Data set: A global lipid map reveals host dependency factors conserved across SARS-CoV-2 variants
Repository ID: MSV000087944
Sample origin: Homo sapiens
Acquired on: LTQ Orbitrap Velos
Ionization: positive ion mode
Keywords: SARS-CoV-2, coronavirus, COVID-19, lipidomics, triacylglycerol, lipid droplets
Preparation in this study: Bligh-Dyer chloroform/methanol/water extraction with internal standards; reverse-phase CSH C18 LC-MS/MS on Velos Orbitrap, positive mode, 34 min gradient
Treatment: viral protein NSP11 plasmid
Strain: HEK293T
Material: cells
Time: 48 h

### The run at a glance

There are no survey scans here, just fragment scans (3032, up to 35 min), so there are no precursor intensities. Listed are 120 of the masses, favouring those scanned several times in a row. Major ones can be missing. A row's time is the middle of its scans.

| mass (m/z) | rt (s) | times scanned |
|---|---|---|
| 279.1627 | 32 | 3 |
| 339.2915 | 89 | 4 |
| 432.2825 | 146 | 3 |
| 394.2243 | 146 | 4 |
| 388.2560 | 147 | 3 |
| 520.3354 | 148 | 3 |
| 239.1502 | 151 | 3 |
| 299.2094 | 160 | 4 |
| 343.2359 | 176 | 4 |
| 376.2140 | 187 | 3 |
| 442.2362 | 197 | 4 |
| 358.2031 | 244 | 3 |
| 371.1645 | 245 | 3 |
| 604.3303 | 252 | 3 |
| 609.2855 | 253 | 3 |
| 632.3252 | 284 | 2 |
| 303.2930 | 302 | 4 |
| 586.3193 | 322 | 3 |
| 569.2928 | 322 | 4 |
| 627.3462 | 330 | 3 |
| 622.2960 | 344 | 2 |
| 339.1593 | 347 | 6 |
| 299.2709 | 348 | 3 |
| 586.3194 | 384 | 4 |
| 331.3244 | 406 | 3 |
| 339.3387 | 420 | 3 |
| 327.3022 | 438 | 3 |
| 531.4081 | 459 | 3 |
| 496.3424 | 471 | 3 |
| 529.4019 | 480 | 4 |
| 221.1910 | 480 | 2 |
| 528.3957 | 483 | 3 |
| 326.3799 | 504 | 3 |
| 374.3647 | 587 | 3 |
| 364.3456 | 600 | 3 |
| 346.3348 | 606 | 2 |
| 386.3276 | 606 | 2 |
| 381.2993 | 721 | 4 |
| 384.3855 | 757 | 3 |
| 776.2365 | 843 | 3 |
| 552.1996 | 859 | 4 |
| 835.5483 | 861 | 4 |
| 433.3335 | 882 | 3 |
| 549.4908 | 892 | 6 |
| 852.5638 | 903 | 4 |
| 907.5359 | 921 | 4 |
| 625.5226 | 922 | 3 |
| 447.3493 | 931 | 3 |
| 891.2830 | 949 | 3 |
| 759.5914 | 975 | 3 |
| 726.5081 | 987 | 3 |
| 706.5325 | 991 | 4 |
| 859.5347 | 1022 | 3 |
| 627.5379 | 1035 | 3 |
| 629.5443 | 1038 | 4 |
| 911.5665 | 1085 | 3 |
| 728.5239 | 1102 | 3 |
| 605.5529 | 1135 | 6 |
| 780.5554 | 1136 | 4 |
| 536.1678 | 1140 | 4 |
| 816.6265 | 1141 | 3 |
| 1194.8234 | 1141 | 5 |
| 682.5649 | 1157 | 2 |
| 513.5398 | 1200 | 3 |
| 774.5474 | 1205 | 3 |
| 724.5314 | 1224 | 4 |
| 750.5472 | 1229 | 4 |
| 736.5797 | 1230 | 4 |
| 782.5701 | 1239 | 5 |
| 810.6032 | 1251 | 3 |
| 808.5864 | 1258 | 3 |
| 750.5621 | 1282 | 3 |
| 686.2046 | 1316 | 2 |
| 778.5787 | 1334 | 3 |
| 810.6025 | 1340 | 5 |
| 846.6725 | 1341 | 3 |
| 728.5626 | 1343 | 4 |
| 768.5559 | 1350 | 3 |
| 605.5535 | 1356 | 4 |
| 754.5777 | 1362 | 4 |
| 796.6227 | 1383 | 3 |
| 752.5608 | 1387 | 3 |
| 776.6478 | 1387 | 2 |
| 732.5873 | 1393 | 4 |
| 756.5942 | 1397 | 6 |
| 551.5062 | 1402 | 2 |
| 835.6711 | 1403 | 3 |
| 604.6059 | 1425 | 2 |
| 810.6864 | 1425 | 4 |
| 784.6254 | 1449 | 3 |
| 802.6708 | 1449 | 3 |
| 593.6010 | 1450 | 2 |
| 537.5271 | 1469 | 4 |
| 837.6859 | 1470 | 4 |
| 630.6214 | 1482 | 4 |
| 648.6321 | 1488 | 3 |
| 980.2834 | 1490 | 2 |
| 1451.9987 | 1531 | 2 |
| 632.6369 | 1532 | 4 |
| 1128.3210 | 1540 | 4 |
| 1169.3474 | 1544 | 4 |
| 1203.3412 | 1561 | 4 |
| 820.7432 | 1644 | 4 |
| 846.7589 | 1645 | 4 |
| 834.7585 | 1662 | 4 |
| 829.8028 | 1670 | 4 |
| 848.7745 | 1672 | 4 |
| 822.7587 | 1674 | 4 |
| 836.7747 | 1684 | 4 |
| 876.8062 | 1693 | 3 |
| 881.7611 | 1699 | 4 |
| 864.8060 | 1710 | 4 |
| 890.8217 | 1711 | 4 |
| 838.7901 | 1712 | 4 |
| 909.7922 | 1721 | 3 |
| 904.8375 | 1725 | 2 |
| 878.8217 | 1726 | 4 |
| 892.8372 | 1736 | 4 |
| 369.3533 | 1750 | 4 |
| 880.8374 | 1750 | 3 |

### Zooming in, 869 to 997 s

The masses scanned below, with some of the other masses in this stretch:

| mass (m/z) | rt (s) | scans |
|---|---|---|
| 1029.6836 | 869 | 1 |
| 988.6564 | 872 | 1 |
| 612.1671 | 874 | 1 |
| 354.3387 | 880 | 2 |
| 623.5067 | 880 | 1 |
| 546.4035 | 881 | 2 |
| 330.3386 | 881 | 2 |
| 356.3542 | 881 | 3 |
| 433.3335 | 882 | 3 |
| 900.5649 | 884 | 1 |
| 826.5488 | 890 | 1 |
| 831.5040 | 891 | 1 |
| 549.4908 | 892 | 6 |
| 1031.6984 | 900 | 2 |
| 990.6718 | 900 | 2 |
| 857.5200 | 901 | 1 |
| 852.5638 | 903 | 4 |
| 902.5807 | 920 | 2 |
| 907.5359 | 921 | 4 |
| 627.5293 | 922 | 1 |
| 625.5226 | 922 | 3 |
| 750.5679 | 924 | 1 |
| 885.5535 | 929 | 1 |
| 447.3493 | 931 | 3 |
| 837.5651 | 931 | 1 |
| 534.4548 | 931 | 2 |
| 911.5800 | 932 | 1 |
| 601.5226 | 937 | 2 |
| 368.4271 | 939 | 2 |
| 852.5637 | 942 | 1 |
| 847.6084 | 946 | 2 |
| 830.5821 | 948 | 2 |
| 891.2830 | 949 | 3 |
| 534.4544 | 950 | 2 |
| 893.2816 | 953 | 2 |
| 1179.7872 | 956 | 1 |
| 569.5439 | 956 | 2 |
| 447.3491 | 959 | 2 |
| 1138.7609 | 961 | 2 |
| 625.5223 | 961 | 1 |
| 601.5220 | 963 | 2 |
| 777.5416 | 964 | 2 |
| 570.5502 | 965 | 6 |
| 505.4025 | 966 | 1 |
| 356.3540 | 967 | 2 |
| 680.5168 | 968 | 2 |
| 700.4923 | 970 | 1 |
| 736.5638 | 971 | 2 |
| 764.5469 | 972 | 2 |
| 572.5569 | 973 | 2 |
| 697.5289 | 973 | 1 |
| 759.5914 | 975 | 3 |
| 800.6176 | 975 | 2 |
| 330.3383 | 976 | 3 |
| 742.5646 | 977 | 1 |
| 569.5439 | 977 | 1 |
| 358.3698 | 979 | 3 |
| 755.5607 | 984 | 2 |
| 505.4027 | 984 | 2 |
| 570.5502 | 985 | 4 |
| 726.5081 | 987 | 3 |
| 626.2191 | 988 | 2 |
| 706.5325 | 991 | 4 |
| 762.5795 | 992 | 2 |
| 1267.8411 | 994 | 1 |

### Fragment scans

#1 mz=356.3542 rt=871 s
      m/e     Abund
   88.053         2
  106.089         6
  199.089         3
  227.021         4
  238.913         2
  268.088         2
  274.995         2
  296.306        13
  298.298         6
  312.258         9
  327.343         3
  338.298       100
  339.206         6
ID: Ion formula probably C22H46NO2+. Much of the strong signal is not assigned to this ion.

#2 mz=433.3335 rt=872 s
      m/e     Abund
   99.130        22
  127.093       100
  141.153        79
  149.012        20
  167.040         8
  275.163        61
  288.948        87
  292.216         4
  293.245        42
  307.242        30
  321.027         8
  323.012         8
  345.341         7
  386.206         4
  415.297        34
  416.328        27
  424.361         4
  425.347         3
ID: Ion formula probably C27H45O4+. This scan alone may not settle the call. Much of the strong signal is not assigned to this ion.

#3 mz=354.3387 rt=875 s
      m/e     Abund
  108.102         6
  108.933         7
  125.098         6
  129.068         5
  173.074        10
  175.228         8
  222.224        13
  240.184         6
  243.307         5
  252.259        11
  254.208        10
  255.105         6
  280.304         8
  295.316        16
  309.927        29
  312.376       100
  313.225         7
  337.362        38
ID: Ion formula probably C22H44NO2+. This scan alone may not settle the call. Much of the strong signal is not assigned to this ion.

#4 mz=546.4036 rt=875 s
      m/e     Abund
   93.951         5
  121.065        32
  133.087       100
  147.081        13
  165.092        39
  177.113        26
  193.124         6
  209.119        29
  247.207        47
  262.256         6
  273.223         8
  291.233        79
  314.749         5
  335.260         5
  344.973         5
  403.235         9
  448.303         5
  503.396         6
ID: Tentatively CCCCCCCCCc1ccc(OCCOCCOCCOCCOCCOCCOCCO)cc1 or a related isomer (C29H52O8, [M+NH4]+).
Structure candidates for C29H52O8 [M+NH4]+, most likely first:
0.21 CCCCCCCCCc1ccc(OCCOCCOCCOCCOCCOCCOCCO)cc1
0.17 CCCCCCC(C)(C)c1ccc(OCCOCCOCCOCCOCCOCCOCCO)cc1
0.62 none of these
Assigned peaks:
503.396 = C28H55O7+ loss of HNCO
403.235 = C20H35O8+ loss of C9H21N
291.233 = C19H31O2+
273.223 = C19H29O+
247.207 = C17H27O+
209.119 = C12H17O3+
193.124 = C12H17O2+
165.092 = C10H13O2+
147.081 = C10H11O+
121.065 = C8H9O+

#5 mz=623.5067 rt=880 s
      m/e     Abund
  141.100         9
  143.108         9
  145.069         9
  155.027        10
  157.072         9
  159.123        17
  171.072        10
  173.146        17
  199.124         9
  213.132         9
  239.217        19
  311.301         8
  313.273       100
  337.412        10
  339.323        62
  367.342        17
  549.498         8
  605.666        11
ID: Ion formula probably C41H67O4+. This scan alone may not settle the call.

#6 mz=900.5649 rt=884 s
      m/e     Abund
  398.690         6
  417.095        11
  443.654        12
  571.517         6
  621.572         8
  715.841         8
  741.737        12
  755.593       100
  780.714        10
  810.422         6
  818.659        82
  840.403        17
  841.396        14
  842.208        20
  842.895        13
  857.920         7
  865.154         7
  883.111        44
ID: Ion formula probably C47H83NO13P+. This scan alone may not settle the call. Much of the strong signal is not assigned to this ion.

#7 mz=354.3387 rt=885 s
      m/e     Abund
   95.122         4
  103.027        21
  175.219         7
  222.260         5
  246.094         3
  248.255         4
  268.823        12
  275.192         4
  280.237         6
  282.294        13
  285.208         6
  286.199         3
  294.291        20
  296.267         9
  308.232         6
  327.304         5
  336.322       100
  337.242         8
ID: Ion formula probably C22H44NO2+. This scan alone may not settle the call. Much of the strong signal is not assigned to this ion.

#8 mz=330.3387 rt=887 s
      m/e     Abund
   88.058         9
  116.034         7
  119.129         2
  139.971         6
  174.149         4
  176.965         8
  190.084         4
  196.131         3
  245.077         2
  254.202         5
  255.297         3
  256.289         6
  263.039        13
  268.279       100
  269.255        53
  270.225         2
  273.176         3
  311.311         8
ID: Ion formula probably C20H44NO2+. Much of the strong signal is not assigned to this ion.

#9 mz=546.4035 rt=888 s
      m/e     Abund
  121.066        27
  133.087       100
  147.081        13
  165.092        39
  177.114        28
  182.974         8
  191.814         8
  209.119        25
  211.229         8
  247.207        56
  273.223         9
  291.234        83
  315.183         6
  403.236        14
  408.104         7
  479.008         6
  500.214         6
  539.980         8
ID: Tentatively CCCCCCCCCc1ccc(OCCOCCOCCOCCOCCOCCOCCO)cc1 or a related isomer (C29H52O8, [M+NH4]+).
Structure candidates for C29H52O8 [M+NH4]+, most likely first:
0.21 CCCCCCCCCc1ccc(OCCOCCOCCOCCOCCOCCOCCO)cc1
0.17 CCCCCCC(C)(C)c1ccc(OCCOCCOCCOCCOCCOCCOCCO)cc1
0.62 none of these
Assigned peaks:
403.236 = C20H35O8+ loss of C9H21N
315.183 = C16H27O6+
291.234 = C19H31O2+
273.223 = C19H29O+
247.207 = C17H27O+
209.119 = C12H17O3+
165.092 = C10H13O2+
147.081 = C10H11O+
121.066 = C8H9O+

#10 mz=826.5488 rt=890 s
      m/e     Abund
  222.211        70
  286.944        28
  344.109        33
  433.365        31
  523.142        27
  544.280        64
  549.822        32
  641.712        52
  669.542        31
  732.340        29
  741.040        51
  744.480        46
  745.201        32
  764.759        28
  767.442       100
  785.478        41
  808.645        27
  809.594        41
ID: Ion formula probably C41H81NO13P+. Another ion of the same compound would help confirm this. Much of the strong signal is not assigned to this ion.

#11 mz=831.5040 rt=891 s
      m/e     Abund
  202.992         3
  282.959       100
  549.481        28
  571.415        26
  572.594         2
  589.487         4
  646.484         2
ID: The ion is C41H77NaO13P+. This scan alone may not settle the call.

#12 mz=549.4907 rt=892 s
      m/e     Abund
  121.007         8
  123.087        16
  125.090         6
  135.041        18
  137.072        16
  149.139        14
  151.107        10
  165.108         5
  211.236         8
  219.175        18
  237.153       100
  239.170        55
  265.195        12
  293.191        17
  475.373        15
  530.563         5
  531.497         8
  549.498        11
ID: The ion is C35H65O4+. This scan alone may not settle the call. Much of the strong signal is not assigned to this ion.

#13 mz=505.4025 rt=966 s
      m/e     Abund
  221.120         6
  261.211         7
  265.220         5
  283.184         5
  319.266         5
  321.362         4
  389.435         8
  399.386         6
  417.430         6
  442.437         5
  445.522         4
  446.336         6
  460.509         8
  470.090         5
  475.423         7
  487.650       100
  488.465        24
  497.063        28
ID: Ion formula probably C30H53N2O4+. This scan alone may not settle the call. Much of the strong signal is not assigned to this ion.

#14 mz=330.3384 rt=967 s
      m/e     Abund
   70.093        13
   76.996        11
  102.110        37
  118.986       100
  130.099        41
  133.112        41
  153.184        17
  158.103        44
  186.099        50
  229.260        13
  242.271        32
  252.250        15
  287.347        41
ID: Ion formula probably C20H44NO2+. This scan alone may not settle the call. Much of the strong signal is not assigned to this ion.

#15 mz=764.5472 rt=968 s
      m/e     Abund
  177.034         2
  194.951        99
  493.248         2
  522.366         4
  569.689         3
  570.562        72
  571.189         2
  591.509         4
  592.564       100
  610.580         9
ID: Ion formula probably C40H79NO10P+. This scan alone may not settle the call.

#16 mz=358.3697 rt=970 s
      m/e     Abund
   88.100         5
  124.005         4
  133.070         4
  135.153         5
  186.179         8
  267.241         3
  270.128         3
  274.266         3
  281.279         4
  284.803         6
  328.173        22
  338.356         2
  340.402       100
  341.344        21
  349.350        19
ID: Ion formula probably C22H48NO2+.

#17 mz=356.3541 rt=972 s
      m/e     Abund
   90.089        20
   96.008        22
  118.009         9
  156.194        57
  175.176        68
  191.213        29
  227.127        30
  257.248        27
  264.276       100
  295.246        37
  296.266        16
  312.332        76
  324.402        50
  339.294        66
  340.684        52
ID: Ion formula probably C22H46NO2+.

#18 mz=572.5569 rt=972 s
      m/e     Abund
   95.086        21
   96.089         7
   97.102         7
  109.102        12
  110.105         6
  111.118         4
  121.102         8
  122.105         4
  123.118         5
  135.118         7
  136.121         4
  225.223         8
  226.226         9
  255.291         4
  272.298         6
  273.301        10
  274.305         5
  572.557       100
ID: By mass alone: 135.118 C10H15+, 123.118 C9H15+, 121.102 C9H13+, 109.102 C8H13+, 97.102 C7H13+, 95.086 C7H11+. No formula scored well. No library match.

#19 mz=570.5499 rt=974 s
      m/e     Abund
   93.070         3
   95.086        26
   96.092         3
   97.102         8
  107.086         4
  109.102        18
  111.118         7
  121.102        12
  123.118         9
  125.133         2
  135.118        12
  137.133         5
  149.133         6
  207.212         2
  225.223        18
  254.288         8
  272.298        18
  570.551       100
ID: By mass alone: 149.133 C11H17+, 137.133 C10H17+, 135.118 C10H15+, 125.133 C9H17+, 123.118 C9H15+, 121.102 C9H13+, 111.118 C8H15+, 109.102 C8H13+, 107.086 C8H11+, 97.102 C7H13+, 95.086 C7H11+, 93.070 C7H9+. No formula scored well. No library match.

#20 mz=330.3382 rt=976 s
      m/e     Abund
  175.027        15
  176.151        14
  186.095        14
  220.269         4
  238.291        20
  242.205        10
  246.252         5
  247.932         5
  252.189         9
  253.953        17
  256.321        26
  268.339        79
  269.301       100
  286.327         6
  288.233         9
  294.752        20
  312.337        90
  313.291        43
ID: Ion formula probably C20H44NO2+. Much of the strong signal is not assigned to this ion.

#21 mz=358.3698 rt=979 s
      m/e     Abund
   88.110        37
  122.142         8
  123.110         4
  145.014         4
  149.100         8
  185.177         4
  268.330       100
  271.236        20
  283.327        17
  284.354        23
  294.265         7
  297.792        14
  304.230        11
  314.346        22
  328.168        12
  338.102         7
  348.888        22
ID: Ion formula probably C22H48NO2+. This scan alone may not settle the call.

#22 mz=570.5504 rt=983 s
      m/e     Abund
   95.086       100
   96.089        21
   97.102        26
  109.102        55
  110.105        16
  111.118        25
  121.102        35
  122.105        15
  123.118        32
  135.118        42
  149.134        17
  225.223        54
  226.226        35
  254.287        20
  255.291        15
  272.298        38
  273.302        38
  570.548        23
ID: Ion formula probably C35H72NO4+. This scan alone may not settle the call.
Assigned peaks:
570.548 = C35H72NO4+ (precursor)
225.223 = C15H29O+
149.134 = C11H17+
135.118 = C10H15+
123.118 = C9H15+
121.102 = C9H13+
111.118 = C8H15+
109.102 = C8H13+
97.102 = C7H13+
95.086 = C7H11+

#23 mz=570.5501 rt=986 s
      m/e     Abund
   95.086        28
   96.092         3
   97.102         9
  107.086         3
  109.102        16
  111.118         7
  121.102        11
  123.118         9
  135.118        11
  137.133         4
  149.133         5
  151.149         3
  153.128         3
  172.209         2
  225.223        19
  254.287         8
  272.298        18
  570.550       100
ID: Ion formula probably C35H72NO4+. This scan alone may not settle the call.
Assigned peaks:
570.550 = C35H72NO4+ (precursor)
225.223 = C15H29O+
153.128 = C10H17O+
151.149 = C11H19+
149.133 = C11H17+
137.133 = C10H17+
135.118 = C10H15+
123.118 = C9H15+
121.102 = C9H13+
111.118 = C8H15+
109.102 = C8H13+
107.086 = C8H11+
97.102 = C7H13+
95.086 = C7H11+

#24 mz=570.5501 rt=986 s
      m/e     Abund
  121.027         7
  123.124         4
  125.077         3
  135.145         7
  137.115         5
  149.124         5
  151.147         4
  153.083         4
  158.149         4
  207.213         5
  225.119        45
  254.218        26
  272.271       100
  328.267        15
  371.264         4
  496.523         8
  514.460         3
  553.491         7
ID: Ion formula probably C35H72NO4+. This scan alone may not settle the call.

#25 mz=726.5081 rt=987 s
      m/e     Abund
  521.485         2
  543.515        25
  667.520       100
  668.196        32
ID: Ion formula probably C38H74NNaO8P+. This scan alone may not settle the call.

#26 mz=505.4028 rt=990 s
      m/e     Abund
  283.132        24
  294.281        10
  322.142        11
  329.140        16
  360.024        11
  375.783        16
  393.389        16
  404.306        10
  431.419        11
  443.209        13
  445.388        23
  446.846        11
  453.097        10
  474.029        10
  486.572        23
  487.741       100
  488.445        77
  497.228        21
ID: Ion formula probably C30H53N2O4+. This scan alone may not settle the call. Much of the strong signal is not assigned to this ion.

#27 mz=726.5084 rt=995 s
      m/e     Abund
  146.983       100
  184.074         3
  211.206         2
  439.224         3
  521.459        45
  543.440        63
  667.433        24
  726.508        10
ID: Likely formula C38H74NO8P ([M+Na]+, ion C38H74NNaO8P+).
Assigned peaks:
726.508 = C38H74NNaO8P+ (precursor)
667.433 = C35H65NaO8P+ loss of C3H9N
543.440 = C33H60NaO4+ loss of C5H14NO4P
521.459 = C33H61O4+
146.983 = C2H5NaO4P+

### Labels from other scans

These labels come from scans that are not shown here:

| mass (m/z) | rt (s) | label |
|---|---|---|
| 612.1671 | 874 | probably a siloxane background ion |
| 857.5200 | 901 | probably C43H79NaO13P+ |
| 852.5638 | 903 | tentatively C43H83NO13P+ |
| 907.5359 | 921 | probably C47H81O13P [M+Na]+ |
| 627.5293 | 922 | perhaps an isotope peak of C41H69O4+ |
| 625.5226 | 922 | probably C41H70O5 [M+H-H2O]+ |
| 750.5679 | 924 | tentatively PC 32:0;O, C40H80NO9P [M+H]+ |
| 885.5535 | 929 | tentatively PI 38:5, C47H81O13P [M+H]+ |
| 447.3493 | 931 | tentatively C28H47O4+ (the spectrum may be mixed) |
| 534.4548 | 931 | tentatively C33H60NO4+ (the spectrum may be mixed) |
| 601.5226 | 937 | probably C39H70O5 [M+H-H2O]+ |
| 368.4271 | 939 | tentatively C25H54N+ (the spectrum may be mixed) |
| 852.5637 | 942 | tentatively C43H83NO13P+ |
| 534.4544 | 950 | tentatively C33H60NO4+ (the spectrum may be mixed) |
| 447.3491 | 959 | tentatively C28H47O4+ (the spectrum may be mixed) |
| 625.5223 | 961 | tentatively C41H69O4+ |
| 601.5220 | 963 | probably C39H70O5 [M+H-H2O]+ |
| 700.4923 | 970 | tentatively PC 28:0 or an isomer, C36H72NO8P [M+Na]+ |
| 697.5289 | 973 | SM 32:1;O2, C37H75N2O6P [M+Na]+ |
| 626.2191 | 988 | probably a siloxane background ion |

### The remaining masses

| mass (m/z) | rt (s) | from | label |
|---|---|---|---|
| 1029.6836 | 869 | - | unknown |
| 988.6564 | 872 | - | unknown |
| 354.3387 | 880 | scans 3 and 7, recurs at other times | tentatively C22H44NO2+ (the spectrum may be mixed) (perhaps background, or a peak's tail) |
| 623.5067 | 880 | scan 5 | tentatively C41H67O4+ |
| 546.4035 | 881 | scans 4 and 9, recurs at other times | tentatively CCCCCCCCCc1ccc(OCCOCCOCCOCCOCCOCCOCCO)cc1 or an isomer, C29H52O8 [M+NH4]+, usually a lab contaminant (perhaps background, or a peak's tail) |
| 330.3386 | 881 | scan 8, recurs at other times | tentatively C20H44NO2+ (the spectrum may be mixed) (perhaps background, or a peak's tail) |
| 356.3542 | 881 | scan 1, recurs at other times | tentatively C22H46NO2+ (the spectrum may be mixed) (perhaps background, or a peak's tail) |
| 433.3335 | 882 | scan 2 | tentatively C27H45O4+ (the spectrum may be mixed) |
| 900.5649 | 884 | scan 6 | tentatively C47H83NO13P+ (the spectrum may be mixed) |
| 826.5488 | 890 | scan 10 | tentatively C41H81NO13P+ (the spectrum may be mixed) |
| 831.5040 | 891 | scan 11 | probably C41H77NaO13P+ |
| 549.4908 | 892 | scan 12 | probably C35H65O4+ (the spectrum may be mixed) |
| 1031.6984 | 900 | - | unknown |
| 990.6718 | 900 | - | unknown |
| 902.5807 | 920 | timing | probably [M+NH4]+ of the molecule that gives 907.5359 (C47H81O13P) |
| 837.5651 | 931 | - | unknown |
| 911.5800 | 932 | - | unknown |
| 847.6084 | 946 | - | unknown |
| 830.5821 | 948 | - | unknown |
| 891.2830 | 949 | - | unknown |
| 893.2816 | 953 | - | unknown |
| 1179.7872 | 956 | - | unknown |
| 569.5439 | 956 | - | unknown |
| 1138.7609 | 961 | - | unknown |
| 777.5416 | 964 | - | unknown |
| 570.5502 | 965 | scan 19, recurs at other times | unknown (perhaps background, or a peak's tail) |
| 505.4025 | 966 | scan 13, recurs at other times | tentatively C30H53N2O4+ (the spectrum may be mixed) (perhaps background, or a peak's tail) |
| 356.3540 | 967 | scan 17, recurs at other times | tentatively C22H46NO2+ (perhaps background, or a peak's tail) |
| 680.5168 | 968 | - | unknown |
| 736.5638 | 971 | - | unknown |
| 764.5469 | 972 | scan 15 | tentatively C40H79NO10P+ |
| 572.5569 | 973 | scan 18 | unknown |
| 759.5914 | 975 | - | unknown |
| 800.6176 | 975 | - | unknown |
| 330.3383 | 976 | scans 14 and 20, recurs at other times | tentatively C20H44NO2+ (the spectrum may be mixed) (perhaps background, or a peak's tail) |
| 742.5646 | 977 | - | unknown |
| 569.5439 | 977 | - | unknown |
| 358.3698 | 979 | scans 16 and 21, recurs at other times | tentatively C22H48NO2+ (perhaps background, or a peak's tail) |
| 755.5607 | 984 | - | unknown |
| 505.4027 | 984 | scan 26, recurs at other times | tentatively C30H53N2O4+ (the spectrum may be mixed) (perhaps background, or a peak's tail) |
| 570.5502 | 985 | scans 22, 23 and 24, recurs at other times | tentatively C35H72NO4+ (perhaps background, or a peak's tail) |
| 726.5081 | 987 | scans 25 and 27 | probably C38H74NO8P [M+Na]+ |
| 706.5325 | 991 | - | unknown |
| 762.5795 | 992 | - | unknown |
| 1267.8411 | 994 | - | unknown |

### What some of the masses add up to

- At 921 s, 2 masses probably come from one molecule, C47H81O13P: 907.5359 [M+Na]+ and 902.5807 [M+NH4]+.